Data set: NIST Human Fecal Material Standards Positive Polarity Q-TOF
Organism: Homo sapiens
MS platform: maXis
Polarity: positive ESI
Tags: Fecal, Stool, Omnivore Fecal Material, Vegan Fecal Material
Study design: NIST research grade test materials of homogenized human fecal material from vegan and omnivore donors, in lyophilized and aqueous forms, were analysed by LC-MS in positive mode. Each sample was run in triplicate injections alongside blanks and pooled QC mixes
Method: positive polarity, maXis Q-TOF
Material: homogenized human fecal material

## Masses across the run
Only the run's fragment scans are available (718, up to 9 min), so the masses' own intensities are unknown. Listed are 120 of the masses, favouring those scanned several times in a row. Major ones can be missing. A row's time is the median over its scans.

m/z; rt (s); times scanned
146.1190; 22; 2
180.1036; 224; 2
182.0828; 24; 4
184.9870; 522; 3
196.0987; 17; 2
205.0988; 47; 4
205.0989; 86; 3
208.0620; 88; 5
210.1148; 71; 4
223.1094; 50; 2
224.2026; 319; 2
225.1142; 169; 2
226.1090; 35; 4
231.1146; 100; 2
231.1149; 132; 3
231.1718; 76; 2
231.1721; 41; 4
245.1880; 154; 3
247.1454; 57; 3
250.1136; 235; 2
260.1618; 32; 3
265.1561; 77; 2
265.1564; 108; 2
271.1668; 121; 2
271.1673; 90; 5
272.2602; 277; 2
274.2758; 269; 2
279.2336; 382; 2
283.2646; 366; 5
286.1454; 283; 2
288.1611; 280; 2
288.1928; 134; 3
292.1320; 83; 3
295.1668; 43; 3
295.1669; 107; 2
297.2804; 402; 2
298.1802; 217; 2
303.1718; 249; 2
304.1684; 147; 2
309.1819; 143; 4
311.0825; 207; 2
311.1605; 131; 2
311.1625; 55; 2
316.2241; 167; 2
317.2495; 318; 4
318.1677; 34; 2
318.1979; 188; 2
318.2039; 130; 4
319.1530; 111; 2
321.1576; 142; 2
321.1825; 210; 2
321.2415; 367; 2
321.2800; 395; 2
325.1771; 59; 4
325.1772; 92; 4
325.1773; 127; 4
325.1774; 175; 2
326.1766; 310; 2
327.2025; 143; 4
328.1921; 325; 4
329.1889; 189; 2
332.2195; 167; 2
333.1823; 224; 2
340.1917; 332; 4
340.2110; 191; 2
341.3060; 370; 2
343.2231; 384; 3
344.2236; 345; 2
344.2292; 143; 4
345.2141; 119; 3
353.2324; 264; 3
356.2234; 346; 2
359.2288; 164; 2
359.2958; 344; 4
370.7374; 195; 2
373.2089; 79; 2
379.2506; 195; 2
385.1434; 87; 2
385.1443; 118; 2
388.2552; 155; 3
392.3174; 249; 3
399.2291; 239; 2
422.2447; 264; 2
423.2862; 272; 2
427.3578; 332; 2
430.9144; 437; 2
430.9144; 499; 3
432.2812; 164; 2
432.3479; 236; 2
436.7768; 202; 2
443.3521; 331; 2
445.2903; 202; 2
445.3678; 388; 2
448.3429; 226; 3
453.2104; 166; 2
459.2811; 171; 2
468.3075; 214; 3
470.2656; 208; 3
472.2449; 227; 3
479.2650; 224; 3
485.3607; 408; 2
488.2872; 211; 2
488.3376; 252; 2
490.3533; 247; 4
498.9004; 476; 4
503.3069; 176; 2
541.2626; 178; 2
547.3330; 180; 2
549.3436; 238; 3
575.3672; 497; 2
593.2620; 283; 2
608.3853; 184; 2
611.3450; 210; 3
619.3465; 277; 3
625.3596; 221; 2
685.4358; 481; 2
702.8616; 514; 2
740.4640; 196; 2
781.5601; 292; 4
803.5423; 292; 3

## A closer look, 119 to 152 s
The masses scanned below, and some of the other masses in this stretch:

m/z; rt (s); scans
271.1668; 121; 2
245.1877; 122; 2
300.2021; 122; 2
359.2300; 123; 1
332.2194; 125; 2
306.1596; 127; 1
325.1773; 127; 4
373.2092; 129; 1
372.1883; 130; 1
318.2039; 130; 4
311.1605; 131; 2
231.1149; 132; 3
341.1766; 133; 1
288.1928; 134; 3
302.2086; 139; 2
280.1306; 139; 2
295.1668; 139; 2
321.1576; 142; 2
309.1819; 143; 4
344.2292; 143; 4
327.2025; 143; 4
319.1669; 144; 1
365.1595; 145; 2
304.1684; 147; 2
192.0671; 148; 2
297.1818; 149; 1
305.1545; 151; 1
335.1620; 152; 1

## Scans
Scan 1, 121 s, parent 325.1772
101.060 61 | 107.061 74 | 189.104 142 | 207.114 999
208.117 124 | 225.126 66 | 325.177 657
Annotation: Likely formula C16H24N2O5 ([M+H]+, ion C16H25N2O5+). A better scan would help confirm this.
Annotated peaks:
101.060 = C5H9O2+
107.061 = C6H7N2+
189.104 = C11H13N2O+
207.114 = C11H15N2O2+
225.126 = C11H17N2O3+
325.177 = precursor

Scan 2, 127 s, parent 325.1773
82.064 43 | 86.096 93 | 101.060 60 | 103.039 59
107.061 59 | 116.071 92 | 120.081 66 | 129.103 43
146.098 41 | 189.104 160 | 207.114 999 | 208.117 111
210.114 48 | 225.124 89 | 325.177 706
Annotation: Best ion formula, uncertain: C16H25N2O5+. A better scan would help confirm this.
Annotated peaks:
82.064 = C5H8N+
86.096 = C5H12N+
101.060 = C5H9O2+
103.039 = C4H7O3+
107.061 = C6H7N2+
116.071 = C5H10NO2+
120.081 = C8H10N+
129.103 = C6H13N2O+
146.098 = C10H12N+
189.104 = C11H13N2O+
207.114 = C11H15N2O2+
210.114 = C11H16NO3+
225.124 = C11H17N2O3+
325.177 = precursor

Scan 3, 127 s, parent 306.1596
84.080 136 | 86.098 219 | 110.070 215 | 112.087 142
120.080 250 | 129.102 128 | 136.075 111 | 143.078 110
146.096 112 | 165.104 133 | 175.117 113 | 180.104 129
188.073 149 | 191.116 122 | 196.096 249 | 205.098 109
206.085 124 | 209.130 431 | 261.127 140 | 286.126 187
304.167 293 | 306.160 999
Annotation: By mass alone: 86.098 C5H12N+, 84.080 C5H10N+. No formula scored well. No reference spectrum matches.

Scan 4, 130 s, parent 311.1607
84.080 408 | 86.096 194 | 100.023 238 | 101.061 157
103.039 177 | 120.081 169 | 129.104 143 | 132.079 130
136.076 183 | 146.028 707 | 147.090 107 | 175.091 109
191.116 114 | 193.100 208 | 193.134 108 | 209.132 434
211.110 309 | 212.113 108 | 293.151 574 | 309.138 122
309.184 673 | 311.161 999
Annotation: Neutral losses: H2O to 293.151. By mass alone: 103.039 C4H7O3+, 86.096 C5H12N+, 84.080 C5H10N+. No formula scored well. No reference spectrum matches.

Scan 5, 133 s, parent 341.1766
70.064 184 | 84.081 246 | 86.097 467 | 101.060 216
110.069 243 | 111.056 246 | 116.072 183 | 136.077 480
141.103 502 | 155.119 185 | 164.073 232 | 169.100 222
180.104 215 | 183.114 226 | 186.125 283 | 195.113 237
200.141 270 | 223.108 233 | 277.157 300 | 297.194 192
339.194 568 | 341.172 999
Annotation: By mass alone: 116.072 C5H10NO2+, 86.097 C5H12N+, 84.081 C5H10N+, 70.064 C4H8N+. No formula scored well. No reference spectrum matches.

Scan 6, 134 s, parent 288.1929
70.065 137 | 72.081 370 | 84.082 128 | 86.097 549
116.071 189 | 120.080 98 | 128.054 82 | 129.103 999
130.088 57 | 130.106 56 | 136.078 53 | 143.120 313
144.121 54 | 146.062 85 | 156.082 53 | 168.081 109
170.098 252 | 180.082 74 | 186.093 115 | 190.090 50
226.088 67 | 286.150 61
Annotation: Likely formula C13H25N3O4 ([M+H]+, ion C13H26N3O4+).
Annotated peaks:
70.065 = C4H8N+
72.081 = C4H10N+
84.082 = C5H10N+
86.097 = C5H12N+
116.071 = C5H10NO2+
120.080 = C8H10N+
129.103 = C6H13N2O+
130.088 = C6H12NO2+
136.078 = C8H10NO+
143.120 = C7H15N2O+
146.062 = C9H8NO+
156.082 = C11H10N+
170.098 = C12H12N+

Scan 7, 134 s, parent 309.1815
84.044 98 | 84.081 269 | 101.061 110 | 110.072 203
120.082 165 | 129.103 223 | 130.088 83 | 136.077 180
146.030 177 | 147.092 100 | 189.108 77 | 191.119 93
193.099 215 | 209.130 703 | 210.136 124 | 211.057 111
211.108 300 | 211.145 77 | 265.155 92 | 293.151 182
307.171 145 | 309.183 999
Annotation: By mass alone: 84.081 C5H10N+. Formula candidates: C16H25N2O4+ 0.40. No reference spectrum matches.

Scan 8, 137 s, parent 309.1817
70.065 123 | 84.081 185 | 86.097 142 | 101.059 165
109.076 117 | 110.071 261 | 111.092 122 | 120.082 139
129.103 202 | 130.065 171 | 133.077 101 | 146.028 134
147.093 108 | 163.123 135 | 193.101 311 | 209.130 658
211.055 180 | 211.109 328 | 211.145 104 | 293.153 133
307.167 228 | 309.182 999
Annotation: Neutral losses: C6H10O4 to 163.123. By mass alone: 86.097 C5H12N+, 84.081 C5H10N+, 70.065 C4H8N+. Formula candidates: C16H25N2O4+ 0.24. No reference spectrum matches.

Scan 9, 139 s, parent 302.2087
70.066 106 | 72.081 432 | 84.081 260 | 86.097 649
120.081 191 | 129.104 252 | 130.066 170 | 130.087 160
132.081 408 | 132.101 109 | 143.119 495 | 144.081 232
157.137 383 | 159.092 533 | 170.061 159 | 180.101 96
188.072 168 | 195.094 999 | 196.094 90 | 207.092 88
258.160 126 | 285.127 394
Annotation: Likely formula C14H27N3O4 ([M+H]+, ion C14H28N3O4+). A better scan would help confirm this.
Possible structures for C14H27N3O4 [M+H]+ (probability):
Ala-Leu-Val, CC(C)CC(NC(=O)C(C)N)C(=O)NC(C(=O)O)C(C)C, p=0.10
Ala-Ile-Val, CCC(C)C(NC(=O)C(C)N)C(=O)NC(C(=O)O)C(C)C, p=0.09
none of these, p=0.81
Annotated peaks:
70.066 = C4H8N+
72.081 = C4H10N+
84.081 = C5H10N+
86.097 = C5H12N+
120.081 = C8H10N+
129.104 = C6H13N2O+
130.066 = C9H8N+
130.087 = C6H12NO2+
132.081 = C9H10N+
132.101 = C6H14NO2+
143.119 = C7H15N2O+
144.081 = C10H10N+
159.092 = C10H11N2+

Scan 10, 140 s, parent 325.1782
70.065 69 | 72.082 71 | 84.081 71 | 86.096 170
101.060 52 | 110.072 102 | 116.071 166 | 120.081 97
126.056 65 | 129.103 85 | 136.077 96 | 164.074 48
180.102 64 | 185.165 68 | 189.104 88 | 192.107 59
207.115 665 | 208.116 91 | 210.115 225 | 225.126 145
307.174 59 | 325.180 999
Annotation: Best ion formula, uncertain: C16H25N2O5+. A better scan would help confirm this.
Annotated peaks:
70.065 = C4H8N+
72.082 = C4H10N+
84.081 = C5H10N+
86.096 = C5H12N+
101.060 = C5H9O2+
116.071 = C5H10NO2+
120.081 = C8H10N+
126.056 = C6H8NO2+
129.103 = C6H13N2O+
136.077 = C8H10NO+
180.102 = C10H14NO2+
185.165 = C10H21N2O+
189.104 = C11H13N2O+
207.115 = C11H15N2O2+
210.115 = C11H16NO3+
225.126 = C11H17N2O3+
325.180 = precursor

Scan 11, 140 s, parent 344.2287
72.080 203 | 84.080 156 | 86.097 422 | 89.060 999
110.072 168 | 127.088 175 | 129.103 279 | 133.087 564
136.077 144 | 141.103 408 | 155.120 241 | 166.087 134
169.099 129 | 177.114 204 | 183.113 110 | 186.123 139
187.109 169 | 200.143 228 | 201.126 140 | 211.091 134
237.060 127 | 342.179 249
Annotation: Ion formula C14H34NO8+; adduct and structure open. Likely class: Organooxygen compounds. A better scan would help confirm this.
Annotated peaks:
89.060 = C4H9O2+
133.087 = C6H13O3+
166.087 = C9H12NO2+
177.114 = C8H17O4+

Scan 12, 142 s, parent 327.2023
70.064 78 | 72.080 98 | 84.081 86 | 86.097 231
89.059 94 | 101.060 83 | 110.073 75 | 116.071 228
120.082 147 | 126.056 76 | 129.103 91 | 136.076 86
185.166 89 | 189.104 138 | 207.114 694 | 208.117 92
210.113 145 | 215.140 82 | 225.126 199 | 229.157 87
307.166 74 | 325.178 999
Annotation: By mass alone: 116.071 C5H10NO2+, 89.059 C4H9O2+, 86.097 C5H12N+, 84.081 C5H10N+, 72.080 C4H10N+, 70.064 C4H8N+. No formula scored well. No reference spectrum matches.

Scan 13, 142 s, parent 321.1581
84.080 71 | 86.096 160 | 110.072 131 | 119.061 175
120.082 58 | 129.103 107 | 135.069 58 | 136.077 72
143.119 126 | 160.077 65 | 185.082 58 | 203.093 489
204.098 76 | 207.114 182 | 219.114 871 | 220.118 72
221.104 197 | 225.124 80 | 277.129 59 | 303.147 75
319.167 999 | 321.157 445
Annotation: Best ion formula, uncertain: C15H21N4O4+.
Annotated peaks:
84.080 = C5H10N+
86.096 = C5H12N+
110.072 = C5H8N3+
119.061 = C7H7N2+
120.082 = C8H10N+
129.103 = C6H13N2O+
136.077 = C8H10NO+
143.119 = C7H15N2O+
160.077 = C10H10NO+
203.093 = C10H11N4O+
207.114 = C11H15N2O2+
219.114 = C12H15N2O2+
221.104 = C10H13N4O2+
225.124 = C11H17N2O3+ loss of C4H4N2O
277.129 = C13H17N4O3+ loss of C2H4O
303.147 = C15H19N4O3+ loss of H2O
321.157 = precursor

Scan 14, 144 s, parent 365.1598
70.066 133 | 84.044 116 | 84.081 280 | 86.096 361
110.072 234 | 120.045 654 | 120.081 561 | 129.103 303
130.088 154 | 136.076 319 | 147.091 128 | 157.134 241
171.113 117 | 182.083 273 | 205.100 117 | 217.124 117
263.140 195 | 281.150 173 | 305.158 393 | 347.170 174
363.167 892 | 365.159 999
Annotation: By mass alone: 86.096 C5H12N+, 84.081 C5H10N+, 70.066 C4H8N+. No formula scored well. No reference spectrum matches.

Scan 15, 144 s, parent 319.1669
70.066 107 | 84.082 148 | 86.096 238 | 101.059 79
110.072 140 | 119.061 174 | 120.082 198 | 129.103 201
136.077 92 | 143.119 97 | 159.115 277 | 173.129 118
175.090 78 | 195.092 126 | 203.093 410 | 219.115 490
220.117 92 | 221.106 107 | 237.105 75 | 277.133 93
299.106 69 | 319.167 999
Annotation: By mass alone: 86.096 C5H12N+, 84.082 C5H10N+, 70.066 C4H8N+. Formula candidates: C17H23N2O4+ 0.44. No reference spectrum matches.

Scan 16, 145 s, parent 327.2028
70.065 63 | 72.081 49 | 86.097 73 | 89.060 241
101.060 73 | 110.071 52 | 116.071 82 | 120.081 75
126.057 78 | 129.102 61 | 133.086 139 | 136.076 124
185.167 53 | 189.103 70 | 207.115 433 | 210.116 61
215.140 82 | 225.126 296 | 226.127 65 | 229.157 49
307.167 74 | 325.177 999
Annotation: Best ion formula, uncertain: C14H31O8+. A better scan would help confirm this. Some main peaks are unassigned, so the spectrum may be mixed.

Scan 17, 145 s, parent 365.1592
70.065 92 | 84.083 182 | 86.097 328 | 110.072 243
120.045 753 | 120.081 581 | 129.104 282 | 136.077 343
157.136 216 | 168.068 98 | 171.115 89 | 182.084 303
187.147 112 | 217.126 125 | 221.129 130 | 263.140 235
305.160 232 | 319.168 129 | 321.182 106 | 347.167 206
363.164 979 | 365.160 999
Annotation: By mass alone: 86.097 C5H12N+, 84.083 C5H10N+, 70.065 C4H8N+. No formula scored well. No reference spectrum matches.

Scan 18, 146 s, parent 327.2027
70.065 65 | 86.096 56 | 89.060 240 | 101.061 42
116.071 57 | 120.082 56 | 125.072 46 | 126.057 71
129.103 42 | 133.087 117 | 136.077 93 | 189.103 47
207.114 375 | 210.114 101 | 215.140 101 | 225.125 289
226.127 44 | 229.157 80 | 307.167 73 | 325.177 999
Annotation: Best ion formula, uncertain: C14H31O8+. A better scan would help confirm this. Some main peaks are unassigned, so the spectrum may be mixed.

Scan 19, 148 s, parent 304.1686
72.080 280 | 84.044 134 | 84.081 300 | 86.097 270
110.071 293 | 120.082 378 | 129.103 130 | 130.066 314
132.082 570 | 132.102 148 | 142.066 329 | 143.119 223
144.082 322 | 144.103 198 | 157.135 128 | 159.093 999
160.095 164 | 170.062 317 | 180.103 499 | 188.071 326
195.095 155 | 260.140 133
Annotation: Tentatively tryptophylvaline, CC(C)C(NC(=O)C(N)Cc1c[nH]c2ccccc12)C(=O)O or a related isomer (C16H21N3O3, [M+H]+). Likely class: Carboxylic acids and derivatives.
Annotated peaks:
72.080 = C4H10N+
84.044 = C4H6NO+
84.081 = C5H10N+
86.097 = C5H12N+
110.071 = C5H8N3+
120.082 = C8H10N+
129.103 = C6H13N2O+
130.066 = C9H8N+
132.082 = C9H10N+
132.102 = C6H14NO2+
142.066 = C10H8N+
143.119 = C7H15N2O+
144.082 = C10H10N+
144.103 = C7H14NO2+
157.135 = C8H17N2O+
159.093 = C10H11N2+
170.062 = C11H8NO+
180.103 = C10H14NO2+
188.071 = C11H10NO2+
195.095 = C13H11N2+
260.140 = C14H18N3O2+ loss of C2H4O

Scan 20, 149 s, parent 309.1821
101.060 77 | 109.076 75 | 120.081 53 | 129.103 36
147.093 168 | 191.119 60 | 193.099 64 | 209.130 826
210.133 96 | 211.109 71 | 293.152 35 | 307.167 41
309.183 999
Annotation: Best ion formula, uncertain: C16H25N2O4+.
Annotated peaks:
101.060 = C5H9O2+
109.076 = C6H9N2+
120.081 = C8H10N+
129.103 = C6H13N2O+
147.093 = C9H11N2+
191.119 = C11H15N2O+
193.099 = C10H13N2O2+
209.130 = C11H17N2O2+
211.109 = C10H15N2O3+ loss of C6H10O
293.152 = C15H21N2O4+ loss of CH4
309.183 = precursor

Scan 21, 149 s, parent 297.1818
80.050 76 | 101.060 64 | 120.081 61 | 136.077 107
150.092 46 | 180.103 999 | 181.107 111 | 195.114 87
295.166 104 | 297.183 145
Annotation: Ion formula C15H25N2O4+; adduct and structure open. A better scan would help confirm this.
Annotated peaks:
80.050 = C5H6N+
101.060 = C5H9O2+
120.081 = C8H10N+
136.077 = C8H10NO+
150.092 = C9H12NO+
180.103 = C10H14NO2+
195.114 = C10H15N2O2+
297.183 = precursor

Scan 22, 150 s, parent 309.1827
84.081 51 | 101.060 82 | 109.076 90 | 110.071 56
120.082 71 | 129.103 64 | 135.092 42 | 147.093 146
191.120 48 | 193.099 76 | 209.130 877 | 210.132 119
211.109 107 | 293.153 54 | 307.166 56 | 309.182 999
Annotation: Best ion formula, uncertain: C16H25N2O4+.
Annotated peaks:
84.081 = C5H10N+
101.060 = C5H9O2+
109.076 = C6H9N2+
120.082 = C8H10N+
129.103 = C6H13N2O+
135.092 = C8H11N2+
147.093 = C9H11N2+
191.120 = C11H15N2O+
193.099 = C10H13N2O2+
209.130 = C11H17N2O2+
211.109 = C10H15N2O3+ loss of C6H10O
293.153 = C15H21N2O4+ loss of CH4
309.182 = precursor

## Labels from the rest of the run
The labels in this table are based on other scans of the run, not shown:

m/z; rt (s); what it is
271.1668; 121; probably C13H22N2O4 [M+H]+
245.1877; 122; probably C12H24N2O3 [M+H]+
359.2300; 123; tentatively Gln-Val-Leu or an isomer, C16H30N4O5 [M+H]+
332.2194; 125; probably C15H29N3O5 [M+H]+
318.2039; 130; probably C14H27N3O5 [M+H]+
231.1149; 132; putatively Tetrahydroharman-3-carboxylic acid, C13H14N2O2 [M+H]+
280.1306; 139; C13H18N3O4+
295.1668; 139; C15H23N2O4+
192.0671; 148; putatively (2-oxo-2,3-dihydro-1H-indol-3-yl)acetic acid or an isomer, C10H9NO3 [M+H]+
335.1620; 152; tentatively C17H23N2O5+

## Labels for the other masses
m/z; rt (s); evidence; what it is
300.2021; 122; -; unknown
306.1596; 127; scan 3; unknown
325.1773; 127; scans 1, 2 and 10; probably C16H24N2O5 [M+H]+
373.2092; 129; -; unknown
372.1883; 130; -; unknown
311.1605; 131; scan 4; unknown
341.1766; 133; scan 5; unknown
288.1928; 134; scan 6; probably C13H25N3O4 [M+H]+
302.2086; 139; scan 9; probably C14H27N3O4 [M+H]+
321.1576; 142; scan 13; tentatively C15H21N4O4+
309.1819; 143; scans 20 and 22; tentatively C16H25N2O4+
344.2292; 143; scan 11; probably C14H34NO8+
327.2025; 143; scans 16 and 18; tentatively C14H31O8+ (the spectrum may be mixed), in a PEG-type series, so probably a contaminant
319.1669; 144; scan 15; unknown
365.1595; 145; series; likely a PEG-type polymer or detergent, one of a series 44.026 Da apart in neutral mass
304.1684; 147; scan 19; tentatively tryptophylvaline or an isomer, C16H21N3O3 [M+H]+
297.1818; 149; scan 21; probably C15H25N2O4+
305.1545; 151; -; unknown